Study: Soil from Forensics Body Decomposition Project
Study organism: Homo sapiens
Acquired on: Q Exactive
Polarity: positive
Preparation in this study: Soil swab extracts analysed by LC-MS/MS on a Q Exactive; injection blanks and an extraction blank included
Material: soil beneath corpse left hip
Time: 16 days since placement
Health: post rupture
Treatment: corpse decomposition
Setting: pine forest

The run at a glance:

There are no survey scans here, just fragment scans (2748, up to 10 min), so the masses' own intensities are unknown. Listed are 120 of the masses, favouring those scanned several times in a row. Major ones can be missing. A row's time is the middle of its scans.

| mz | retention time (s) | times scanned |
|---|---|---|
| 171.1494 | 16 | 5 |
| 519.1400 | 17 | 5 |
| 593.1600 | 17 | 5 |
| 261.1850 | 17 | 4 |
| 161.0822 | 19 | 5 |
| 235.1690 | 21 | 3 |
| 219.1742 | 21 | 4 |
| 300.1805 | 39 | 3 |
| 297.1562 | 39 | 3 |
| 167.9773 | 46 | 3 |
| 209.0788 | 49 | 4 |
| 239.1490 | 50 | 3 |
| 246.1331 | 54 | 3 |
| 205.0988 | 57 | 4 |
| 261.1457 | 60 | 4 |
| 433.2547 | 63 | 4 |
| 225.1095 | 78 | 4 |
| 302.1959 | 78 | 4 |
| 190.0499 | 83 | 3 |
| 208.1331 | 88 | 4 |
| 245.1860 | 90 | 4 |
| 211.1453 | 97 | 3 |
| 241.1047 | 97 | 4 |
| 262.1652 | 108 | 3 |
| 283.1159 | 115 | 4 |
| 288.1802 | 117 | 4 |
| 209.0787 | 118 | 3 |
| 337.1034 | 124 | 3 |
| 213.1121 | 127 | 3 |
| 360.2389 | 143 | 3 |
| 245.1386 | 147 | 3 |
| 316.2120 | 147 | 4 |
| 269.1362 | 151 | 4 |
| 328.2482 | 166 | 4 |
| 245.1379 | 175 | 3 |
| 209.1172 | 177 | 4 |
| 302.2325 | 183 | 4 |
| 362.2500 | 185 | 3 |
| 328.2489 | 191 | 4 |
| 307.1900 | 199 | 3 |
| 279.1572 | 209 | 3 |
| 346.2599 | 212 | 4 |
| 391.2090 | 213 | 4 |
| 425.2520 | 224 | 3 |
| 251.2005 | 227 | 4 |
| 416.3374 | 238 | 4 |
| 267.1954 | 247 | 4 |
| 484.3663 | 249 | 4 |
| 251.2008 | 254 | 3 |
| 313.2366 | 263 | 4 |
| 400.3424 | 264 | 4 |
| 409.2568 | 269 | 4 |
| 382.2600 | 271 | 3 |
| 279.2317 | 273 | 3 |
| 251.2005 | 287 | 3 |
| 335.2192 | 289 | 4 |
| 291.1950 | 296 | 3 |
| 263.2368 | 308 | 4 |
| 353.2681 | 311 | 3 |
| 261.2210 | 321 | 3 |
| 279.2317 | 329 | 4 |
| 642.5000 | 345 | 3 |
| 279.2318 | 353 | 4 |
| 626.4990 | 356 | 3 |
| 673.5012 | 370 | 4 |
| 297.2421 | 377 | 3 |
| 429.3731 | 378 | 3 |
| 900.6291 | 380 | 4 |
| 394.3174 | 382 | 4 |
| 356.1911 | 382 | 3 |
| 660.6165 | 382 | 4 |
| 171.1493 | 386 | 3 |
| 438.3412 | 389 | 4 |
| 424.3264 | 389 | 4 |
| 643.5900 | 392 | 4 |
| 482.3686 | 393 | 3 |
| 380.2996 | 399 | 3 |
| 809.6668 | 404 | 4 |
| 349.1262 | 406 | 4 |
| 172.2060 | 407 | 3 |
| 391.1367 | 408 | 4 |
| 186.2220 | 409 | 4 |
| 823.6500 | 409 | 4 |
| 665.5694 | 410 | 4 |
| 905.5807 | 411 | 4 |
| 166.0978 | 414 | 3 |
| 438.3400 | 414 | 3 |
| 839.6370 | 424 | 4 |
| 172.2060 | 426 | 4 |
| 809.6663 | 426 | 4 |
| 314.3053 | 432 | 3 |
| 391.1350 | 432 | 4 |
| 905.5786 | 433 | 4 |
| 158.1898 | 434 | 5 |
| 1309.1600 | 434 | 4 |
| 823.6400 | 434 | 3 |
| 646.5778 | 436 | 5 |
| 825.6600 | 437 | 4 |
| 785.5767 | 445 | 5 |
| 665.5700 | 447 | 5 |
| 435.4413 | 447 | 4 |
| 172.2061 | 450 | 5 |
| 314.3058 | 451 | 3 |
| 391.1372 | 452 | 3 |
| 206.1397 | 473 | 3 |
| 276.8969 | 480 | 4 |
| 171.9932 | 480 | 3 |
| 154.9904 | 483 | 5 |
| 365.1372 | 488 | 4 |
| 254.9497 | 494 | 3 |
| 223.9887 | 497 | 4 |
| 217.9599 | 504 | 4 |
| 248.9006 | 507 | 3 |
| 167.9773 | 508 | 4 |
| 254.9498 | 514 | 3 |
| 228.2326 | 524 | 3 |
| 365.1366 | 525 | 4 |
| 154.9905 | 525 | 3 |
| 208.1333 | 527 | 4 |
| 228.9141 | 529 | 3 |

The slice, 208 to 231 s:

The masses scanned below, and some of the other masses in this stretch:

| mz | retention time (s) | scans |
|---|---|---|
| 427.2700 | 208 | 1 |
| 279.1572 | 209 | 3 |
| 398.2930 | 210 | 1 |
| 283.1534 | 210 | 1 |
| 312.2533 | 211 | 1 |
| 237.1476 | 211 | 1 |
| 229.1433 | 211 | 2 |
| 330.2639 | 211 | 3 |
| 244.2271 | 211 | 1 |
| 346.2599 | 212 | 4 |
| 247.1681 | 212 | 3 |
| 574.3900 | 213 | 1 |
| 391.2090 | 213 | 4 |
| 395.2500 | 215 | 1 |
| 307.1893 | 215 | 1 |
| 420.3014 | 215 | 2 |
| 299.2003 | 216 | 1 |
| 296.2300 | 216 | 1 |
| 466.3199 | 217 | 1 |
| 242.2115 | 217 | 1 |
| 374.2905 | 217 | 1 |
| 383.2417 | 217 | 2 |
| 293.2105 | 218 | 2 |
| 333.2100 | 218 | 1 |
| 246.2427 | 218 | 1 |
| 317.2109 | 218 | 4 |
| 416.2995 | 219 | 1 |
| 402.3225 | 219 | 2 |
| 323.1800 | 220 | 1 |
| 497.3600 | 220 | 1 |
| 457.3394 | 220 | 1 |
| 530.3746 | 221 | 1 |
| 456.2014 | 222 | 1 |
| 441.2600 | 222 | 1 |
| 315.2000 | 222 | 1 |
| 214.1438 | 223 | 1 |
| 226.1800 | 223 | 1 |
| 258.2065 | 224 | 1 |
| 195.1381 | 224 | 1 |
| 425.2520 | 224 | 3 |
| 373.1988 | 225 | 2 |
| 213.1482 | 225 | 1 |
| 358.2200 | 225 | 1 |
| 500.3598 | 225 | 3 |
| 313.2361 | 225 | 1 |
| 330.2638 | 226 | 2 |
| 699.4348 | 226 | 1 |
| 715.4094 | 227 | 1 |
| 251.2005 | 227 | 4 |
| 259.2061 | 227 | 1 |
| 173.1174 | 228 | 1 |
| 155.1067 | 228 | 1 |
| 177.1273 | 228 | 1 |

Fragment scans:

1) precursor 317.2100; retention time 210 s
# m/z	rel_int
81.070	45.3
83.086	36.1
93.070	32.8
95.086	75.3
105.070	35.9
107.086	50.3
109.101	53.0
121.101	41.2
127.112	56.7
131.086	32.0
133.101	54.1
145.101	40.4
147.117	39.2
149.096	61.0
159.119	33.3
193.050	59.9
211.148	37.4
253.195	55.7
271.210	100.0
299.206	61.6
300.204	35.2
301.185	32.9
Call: Losses from the precursor: CH2O2 + H2O to 253.195. By mass alone: 149.096 C10H13O+, 147.117 C11H15+, 145.101 C11H13+, 131.086 C10H11+, 127.112 C8H15O+, 109.101 C8H13+, 107.086 C8H11+, 105.070 C8H9+, 95.086 C7H11+, 93.070 C7H9+, 83.086 C6H11+, 81.070 C6H9+. Formula: undetermined. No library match.

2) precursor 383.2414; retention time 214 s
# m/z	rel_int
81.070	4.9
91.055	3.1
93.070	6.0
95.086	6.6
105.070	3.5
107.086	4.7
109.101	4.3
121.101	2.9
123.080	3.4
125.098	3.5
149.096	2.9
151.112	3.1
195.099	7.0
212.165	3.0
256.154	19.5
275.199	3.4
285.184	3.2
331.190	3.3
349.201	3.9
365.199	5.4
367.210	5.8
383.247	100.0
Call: By mass alone: 151.112 C10H15O+, 149.096 C10H13O+, 123.080 C8H11O+, 109.101 C8H13+, 107.086 C8H11+, 105.070 C8H9+, 95.086 C7H11+, 93.070 C7H9+, 91.055 C7H7+, 81.070 C6H9+. Possible markers: 91.055 (benzyl or tropylium). Formula: undetermined. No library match.

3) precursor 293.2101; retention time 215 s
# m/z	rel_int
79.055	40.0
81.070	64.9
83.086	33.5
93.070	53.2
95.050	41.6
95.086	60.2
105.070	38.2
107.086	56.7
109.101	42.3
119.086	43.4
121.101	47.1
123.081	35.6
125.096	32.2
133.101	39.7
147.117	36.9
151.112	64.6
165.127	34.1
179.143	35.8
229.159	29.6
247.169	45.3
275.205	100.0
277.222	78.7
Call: Losses from the precursor: C2H6O to 247.169. By mass alone: 165.127 C11H17O+, 151.112 C10H15O+, 147.117 C11H15+, 125.096 C8H13O+, 123.081 C8H11O+, 119.086 C9H11+, 109.101 C8H13+, 107.086 C8H11+, 105.070 C8H9+, 95.086 C7H11+, 95.050 C6H7O+, 93.070 C7H9+, 83.086 C6H11+, 81.070 C6H9+, 79.055 C6H7+. Formula: undetermined. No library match.

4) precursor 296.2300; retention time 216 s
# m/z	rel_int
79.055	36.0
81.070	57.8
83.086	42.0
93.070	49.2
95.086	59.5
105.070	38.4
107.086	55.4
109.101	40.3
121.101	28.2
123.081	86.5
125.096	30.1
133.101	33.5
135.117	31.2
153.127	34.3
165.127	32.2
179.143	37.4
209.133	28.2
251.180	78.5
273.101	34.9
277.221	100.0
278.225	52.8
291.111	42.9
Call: Ion formula C18H31O3+; adduct and structure open. The selected precursor is its M+1 isotope peak.

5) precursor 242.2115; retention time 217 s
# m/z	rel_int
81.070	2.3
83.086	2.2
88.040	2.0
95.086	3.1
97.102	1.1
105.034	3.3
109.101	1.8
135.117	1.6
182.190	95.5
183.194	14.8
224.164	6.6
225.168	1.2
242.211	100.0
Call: Ion C14H28NO2+, likely [M+H]+ of C14H27NO2; structure open.
Fragment ions:
m/z 182.190 C12H24N+ loss of C2H4O2
m/z 242.211 precursor

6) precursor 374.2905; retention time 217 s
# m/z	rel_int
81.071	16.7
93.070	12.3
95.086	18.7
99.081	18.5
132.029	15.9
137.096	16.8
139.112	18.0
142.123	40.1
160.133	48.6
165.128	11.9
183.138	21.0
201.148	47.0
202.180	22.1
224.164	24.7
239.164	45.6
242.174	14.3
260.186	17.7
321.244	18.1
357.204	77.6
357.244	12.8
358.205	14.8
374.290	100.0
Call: By mass alone: 165.128 C11H17O+, 160.133 C8H18NO2+, 142.123 C8H16NO+, 139.112 C9H15O+, 137.096 C9H13O+, 99.081 C6H11O+, 95.086 C7H11+, 93.070 C7H9+, 81.071 C6H9+. Formula: undetermined. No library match.

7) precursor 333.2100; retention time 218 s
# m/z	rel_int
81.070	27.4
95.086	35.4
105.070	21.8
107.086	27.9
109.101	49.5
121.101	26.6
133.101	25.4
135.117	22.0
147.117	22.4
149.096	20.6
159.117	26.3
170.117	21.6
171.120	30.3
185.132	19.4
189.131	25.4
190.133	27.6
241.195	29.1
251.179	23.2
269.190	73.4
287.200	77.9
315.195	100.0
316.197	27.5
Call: By mass alone: 159.117 C12H15+, 147.117 C11H15+, 109.101 C8H13+, 107.086 C8H11+, 105.070 C8H9+, 95.086 C7H11+, 81.070 C6H9+. Formula: undetermined. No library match.

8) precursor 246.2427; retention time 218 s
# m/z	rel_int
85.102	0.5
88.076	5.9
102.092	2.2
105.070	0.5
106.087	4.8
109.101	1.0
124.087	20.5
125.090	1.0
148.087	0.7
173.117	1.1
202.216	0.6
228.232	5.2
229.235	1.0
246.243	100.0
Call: Ion formula C14H32NO2+; adduct and structure open.

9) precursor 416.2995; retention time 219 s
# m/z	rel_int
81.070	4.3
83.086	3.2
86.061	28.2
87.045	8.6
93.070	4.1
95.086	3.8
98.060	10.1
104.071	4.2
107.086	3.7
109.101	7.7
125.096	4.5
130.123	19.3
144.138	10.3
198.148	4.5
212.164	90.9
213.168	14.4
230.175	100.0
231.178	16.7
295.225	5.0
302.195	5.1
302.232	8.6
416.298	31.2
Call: Formula candidates: C22H42NO6+, score 0.85. Top candidate: [M+H]+ of C22H41NO6. Assuming C22H42NO6+: fragments: 230.175 C12H24NO3+, 212.164 C12H22NO2+, 198.148 C11H20NO2+, 144.138 C8H18NO+, 130.123 C7H16NO+, 125.096 C8H13O+, 109.101 C8H13+, 104.071 C4H10NO2+, 98.060 C5H8NO+, 93.070 C7H9+, 87.045 C4H7O2+, 86.061 C4H8NO+, 81.070 C6H9+. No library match.

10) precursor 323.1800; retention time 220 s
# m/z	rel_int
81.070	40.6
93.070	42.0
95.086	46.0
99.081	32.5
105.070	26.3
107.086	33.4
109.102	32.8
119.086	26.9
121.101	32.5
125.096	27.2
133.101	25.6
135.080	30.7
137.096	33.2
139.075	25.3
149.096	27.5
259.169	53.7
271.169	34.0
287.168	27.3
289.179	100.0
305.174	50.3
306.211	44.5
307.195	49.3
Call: By mass alone: 149.096 C10H13O+, 137.096 C9H13O+, 135.080 C9H11O+, 125.096 C8H13O+, 119.086 C9H11+, 109.102 C8H13+, 107.086 C8H11+, 105.070 C8H9+, 99.081 C6H11O+, 95.086 C7H11+, 93.070 C7H9+, 81.070 C6H9+. Formula: undetermined. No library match.

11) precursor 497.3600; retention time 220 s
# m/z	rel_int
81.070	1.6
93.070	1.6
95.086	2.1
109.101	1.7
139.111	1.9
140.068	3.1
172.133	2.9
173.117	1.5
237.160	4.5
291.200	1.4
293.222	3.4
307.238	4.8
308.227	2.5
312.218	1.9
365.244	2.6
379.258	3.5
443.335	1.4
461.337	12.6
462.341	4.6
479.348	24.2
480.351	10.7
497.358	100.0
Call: Best ion formula, uncertain: C27H49N2O6+. A better scan would help confirm this.
Fragment ions:
m/z 81.070 C6H9+
m/z 93.070 C7H9+
m/z 95.086 C7H11+
m/z 109.101 C8H13+
m/z 139.111 C9H15O+
m/z 172.133 C9H18NO2+
m/z 173.117 C9H17O3+
m/z 237.160 C13H21N2O2+
m/z 293.222 C17H29N2O2+
m/z 307.238 C18H31N2O2+ loss of C9H18O4
m/z 312.218 C17H30NO4+ loss of C10H19NO2
m/z 365.244 C20H33N2O4+ loss of C7H16O2
m/z 461.337 C27H45N2O4+ loss of 2 H2O
m/z 479.348 C27H47N2O5+ loss of H2O
m/z 497.358 precursor

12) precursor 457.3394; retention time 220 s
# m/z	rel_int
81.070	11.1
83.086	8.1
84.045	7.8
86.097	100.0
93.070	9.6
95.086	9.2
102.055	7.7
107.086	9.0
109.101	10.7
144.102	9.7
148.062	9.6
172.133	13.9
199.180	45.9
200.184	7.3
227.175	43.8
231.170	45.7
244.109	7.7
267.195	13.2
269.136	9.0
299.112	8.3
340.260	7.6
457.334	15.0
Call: By mass alone: 172.133 C9H18NO2+, 148.062 C6H6N5+, 109.101 C8H13+, 107.086 C8H11+, 102.055 C4H8NO2+, 95.086 C7H11+, 93.070 C7H9+, 86.097 C5H12N+, 84.045 C4H6NO+, 83.086 C6H11+, 81.070 C6H9+. Possible markers: 86.097 (leucine or isoleucine immonium). Formula: undetermined. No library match.

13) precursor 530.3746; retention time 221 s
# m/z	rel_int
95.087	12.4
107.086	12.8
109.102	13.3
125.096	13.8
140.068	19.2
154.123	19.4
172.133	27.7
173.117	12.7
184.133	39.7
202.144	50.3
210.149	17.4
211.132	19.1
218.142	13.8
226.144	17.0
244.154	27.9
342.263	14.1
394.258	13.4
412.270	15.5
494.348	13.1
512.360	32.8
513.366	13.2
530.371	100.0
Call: By mass alone: 173.117 C9H17O3+, 172.133 C9H18NO2+, 154.123 C9H16NO+, 125.096 C8H13O+, 109.102 C8H13+, 107.086 C8H11+. Formula: undetermined. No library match.

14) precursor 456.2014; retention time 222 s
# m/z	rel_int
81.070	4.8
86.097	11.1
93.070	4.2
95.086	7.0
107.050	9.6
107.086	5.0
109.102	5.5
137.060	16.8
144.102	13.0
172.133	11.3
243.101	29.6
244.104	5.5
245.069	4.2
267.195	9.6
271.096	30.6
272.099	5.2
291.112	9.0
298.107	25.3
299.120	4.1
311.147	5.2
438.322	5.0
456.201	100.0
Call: Best ion formula, uncertain: C25H30NO7+.
Fragment ions:
m/z 81.070 C6H9+
m/z 86.097 C5H12N+
m/z 93.070 C7H9+
m/z 95.086 C7H11+
m/z 107.050 C7H7O+
m/z 107.086 C8H11+
m/z 109.102 C8H13+
m/z 137.060 C8H9O2+
m/z 144.102 C7H14NO2+
m/z 172.133 C9H18NO2+
m/z 243.101 C15H15O3+
m/z 245.069 C13H11NO4+•
m/z 271.096 C16H15O4+ loss of C9H15NO3
m/z 298.107 C17H16NO4+ loss of C8H14O3
m/z 456.201 precursor

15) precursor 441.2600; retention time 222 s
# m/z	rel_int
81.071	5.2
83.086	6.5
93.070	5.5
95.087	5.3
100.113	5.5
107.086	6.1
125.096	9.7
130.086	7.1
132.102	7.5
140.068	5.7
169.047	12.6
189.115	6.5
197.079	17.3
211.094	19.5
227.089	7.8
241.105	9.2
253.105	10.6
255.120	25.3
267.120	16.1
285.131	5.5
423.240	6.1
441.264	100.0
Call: By mass alone: 132.102 C6H14NO2+, 130.086 C6H12NO2+, 125.096 C8H13O+, 107.086 C8H11+, 93.070 C7H9+, 83.086 C6H11+. Formula: undetermined. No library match.

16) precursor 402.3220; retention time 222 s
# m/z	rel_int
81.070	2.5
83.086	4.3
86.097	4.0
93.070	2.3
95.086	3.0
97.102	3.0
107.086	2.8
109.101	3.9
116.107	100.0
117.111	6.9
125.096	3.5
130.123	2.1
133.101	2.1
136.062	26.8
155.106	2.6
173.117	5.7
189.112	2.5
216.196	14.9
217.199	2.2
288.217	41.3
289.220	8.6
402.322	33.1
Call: By mass alone: 173.117 C9H17O3+, 136.062 C5H6N5+, 116.107 C6H14NO+. Possible markers: 136.062 (protonated adenine). Formula candidates: C22H44NO5+, score 0.49. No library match.

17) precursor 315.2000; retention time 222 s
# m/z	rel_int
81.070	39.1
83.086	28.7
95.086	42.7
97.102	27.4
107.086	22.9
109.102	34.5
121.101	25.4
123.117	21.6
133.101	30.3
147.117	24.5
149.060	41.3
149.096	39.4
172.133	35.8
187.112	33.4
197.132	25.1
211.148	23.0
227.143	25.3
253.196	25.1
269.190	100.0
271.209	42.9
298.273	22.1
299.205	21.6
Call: By mass alone: 172.133 C9H18NO2+, 123.117 C9H15+, 109.102 C8H13+, 107.086 C8H11+, 97.102 C7H13+, 95.086 C7H11+, 83.086 C6H11+, 81.070 C6H9+. Formula: undetermined. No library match.

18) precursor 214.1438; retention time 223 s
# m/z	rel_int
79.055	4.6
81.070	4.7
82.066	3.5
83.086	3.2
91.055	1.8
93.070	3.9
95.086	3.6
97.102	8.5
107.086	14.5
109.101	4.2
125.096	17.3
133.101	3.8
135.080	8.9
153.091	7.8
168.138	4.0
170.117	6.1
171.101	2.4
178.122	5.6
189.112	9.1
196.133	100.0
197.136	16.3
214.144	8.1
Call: Ion formula C11H20NO3+; adduct and structure open.
Fragment ions:
m/z 79.055 C6H7+ loss of C5H13NO3
m/z 81.070 C6H9+ loss of C5H11NO3
m/z 97.102 C7H13+ loss of C4H7NO3
m/z 107.086 C8H11+ loss of C3H9NO3
m/z 109.101 C8H13+ loss of C3H7NO3
m/z 125.096 C8H13O+ loss of C3H7NO2
m/z 135.080 C9H11O+
m/z 153.091 C9H13O2+ loss of C2H7NO
m/z 170.117 C9H16NO2+ loss of C2H4O
m/z 178.122 C11H16NO+ loss of 2 H2O
m/z 196.133 C11H18NO2+ loss of H2O
m/z 214.144 precursor

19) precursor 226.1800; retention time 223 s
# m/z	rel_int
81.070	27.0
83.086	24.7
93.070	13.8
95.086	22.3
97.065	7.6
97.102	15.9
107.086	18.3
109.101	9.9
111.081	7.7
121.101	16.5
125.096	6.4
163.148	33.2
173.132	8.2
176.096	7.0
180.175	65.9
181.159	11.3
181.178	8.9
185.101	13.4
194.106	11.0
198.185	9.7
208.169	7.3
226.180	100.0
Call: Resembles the [M+H-H2O]+ spectrum of Brassylic acid (O=C(O)CCCCCCCCCCCC(=O)O, m/z 227.1642); the precursor differs by +HN -O. Ion formula C13H24NO2+. The link is tentative.
Fragment ions:
m/z 81.070 C6H9+ loss of C7H15NO2
m/z 83.086 C6H11+ loss of C7H13NO2
m/z 93.070 C7H9+ loss of C6H15NO2
m/z 95.086 C7H11+ loss of C6H13NO2
m/z 97.065 C6H9O+ loss of C7H15NO
m/z 97.102 C7H13+ loss of C6H11NO2
m/z 107.086 C8H11+ loss of C5H13NO2
m/z 109.101 C8H13+ loss of C5H11NO2
m/z 111.081 C7H11O+ loss of C6H13NO
m/z 125.096 C8H13O+ loss of C5H11NO
m/z 163.148 C12H19+ loss of CH5NO2
m/z 173.132 C13H17+ loss of 2 H2O + NH3
m/z 180.175 C12H22N+ loss of CH2O2
m/z 181.159 C12H21O+ loss of CH3NO
m/z 208.169 C13H22NO+ loss of H2O
m/z 226.180 precursor

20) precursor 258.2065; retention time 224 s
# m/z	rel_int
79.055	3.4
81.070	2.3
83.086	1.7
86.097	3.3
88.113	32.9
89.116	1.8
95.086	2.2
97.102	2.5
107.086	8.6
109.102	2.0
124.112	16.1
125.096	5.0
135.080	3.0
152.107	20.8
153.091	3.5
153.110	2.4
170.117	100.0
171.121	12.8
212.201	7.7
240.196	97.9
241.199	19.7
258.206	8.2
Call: Ion C14H28NO3+, likely [M+H]+ of C14H27NO3; structure open. Class: Fatty Acyls.
Possible structures for C14H27NO3 [M+H]+ (probability):
9-oxo-9-(pentylamino)nonanoic acid, CCCCCNC(=O)CCCCCCCC(=O)O: 0.26
CCC(C)CNC(=O)CCCCCCCC(=O)O (in silico): 0.07
not listed: 0.67
Fragment ions:
m/z 88.113 C5H14N+ loss of C9H14O3
m/z 107.086 C8H11+
m/z 124.112 C8H14N+ loss of C6H14O3
m/z 125.096 C8H13O+ loss of C6H15NO2
m/z 170.117 C9H16NO2+ loss of C5H12O
m/z 212.201 C13H26NO+ loss of CH2O2
m/z 240.196 C14H26NO2+ loss of H2O
m/z 258.206 precursor

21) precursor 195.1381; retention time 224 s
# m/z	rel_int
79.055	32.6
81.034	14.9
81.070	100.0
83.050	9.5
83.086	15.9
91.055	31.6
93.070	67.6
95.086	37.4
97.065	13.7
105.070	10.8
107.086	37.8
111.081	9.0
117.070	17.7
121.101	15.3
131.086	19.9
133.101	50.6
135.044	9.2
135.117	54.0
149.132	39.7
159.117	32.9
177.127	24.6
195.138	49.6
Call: Ion formula C12H19O2+; adduct and structure open.
Fragment ions:
m/z 79.055 C6H7+ loss of C6H12O2
m/z 81.034 C5H5O+ loss of C7H14O
m/z 81.070 C6H9+ loss of C6H10O2
m/z 83.050 C5H7O+ loss of C7H12O
m/z 83.086 C6H11+ loss of C6H8O2
m/z 91.055 C7H7+ loss of C5H12O2
m/z 93.070 C7H9+ loss of C5H10O2
m/z 95.086 C7H11+ loss of C5H8O2
m/z 97.065 C6H9O+ loss of C6H10O
m/z 105.070 C8H9+ loss of C4H10O2
m/z 107.086 C8H11+ loss of C4H8O2
m/z 111.081 C7H11O+ loss of C5H8O
m/z 117.070 C9H9+
m/z 131.086 C10H11+
m/z 149.132 C11H17+ loss of CH2O2
m/z 159.117 C12H15+ loss of 2 H2O
m/z 177.127 C12H17O+ loss of H2O
m/z 195.138 precursor

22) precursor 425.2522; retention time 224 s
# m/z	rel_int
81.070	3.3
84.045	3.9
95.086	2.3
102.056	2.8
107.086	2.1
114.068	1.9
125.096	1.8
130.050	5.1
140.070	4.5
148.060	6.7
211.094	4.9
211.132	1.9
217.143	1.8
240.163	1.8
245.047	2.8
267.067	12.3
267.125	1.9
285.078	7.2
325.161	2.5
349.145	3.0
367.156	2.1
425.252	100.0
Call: By mass alone: 130.050 C5H8NO3+, 125.096 C8H13O+, 107.086 C8H11+, 102.056 C4H8NO2+, 95.086 C7H11+, 84.045 C4H6NO+, 81.070 C6H9+. Possible markers: 84.045 (glutamate or glutamine fragment). Formula: undetermined. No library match.

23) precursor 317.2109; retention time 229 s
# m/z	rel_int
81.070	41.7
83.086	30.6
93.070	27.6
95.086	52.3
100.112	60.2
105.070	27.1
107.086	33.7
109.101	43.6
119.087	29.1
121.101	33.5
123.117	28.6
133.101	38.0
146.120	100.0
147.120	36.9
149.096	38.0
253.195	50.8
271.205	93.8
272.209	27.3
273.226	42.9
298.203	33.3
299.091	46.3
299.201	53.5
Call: Losses from the precursor: H2O to 299.201, CH2O2 to 271.205, CH2O2 + H2O to 253.195. By mass alone: 149.096 C10H13O+, 123.117 C9H15+, 109.101 C8H13+, 107.086 C8H11+, 105.070 C8H9+, 100.112 C6H14N+, 95.086 C7H11+, 93.070 C7H9+, 83.086 C6H11+, 81.070 C6H9+. Formula: undetermined. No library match.

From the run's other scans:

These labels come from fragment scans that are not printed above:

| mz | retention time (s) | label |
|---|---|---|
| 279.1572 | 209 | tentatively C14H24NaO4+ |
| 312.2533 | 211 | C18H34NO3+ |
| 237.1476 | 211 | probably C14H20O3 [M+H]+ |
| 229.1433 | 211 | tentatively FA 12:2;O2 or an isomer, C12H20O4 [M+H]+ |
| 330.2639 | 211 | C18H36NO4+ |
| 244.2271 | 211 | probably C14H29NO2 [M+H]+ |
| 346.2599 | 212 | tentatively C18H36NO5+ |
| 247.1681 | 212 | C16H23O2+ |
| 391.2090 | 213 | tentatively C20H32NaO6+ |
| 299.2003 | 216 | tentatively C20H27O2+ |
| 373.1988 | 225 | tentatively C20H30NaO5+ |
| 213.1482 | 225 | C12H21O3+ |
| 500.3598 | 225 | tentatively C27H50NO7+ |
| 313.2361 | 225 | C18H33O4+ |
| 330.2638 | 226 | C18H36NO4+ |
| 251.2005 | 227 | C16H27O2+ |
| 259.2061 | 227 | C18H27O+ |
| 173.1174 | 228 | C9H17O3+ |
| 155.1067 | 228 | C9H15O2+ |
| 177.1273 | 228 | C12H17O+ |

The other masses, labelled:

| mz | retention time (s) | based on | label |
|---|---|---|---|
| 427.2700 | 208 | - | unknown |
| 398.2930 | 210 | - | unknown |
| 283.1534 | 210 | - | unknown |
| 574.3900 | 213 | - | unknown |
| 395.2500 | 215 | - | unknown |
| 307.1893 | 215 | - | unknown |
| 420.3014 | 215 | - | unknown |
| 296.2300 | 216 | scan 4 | perhaps an isotope peak of C18H31O3+ |
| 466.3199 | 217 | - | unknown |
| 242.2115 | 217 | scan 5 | probably C14H27NO2 [M+H]+ |
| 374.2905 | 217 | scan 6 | unknown |
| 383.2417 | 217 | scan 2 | unknown |
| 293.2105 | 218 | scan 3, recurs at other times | unknown (perhaps background, or a peak's tail) |
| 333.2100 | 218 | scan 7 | unknown |
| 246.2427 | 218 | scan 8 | probably C14H32NO2+ |
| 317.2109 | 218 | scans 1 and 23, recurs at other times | unknown (perhaps background, or a peak's tail) |
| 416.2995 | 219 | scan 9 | unknown |
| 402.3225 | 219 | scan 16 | unknown |
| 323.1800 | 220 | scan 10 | unknown |
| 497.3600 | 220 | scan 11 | tentatively C27H49N2O6+ |
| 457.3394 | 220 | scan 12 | unknown |
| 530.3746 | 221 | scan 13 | unknown |
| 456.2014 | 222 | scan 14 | tentatively C25H30NO7+ |
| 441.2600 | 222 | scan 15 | unknown |
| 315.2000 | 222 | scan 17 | unknown |
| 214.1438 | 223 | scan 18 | C11H20NO3+ |
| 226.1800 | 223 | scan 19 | C13H24NO2+ |
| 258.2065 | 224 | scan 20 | probably C14H27NO3 [M+H]+ |
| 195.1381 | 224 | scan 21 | C12H19O2+ |
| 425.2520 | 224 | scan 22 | unknown |
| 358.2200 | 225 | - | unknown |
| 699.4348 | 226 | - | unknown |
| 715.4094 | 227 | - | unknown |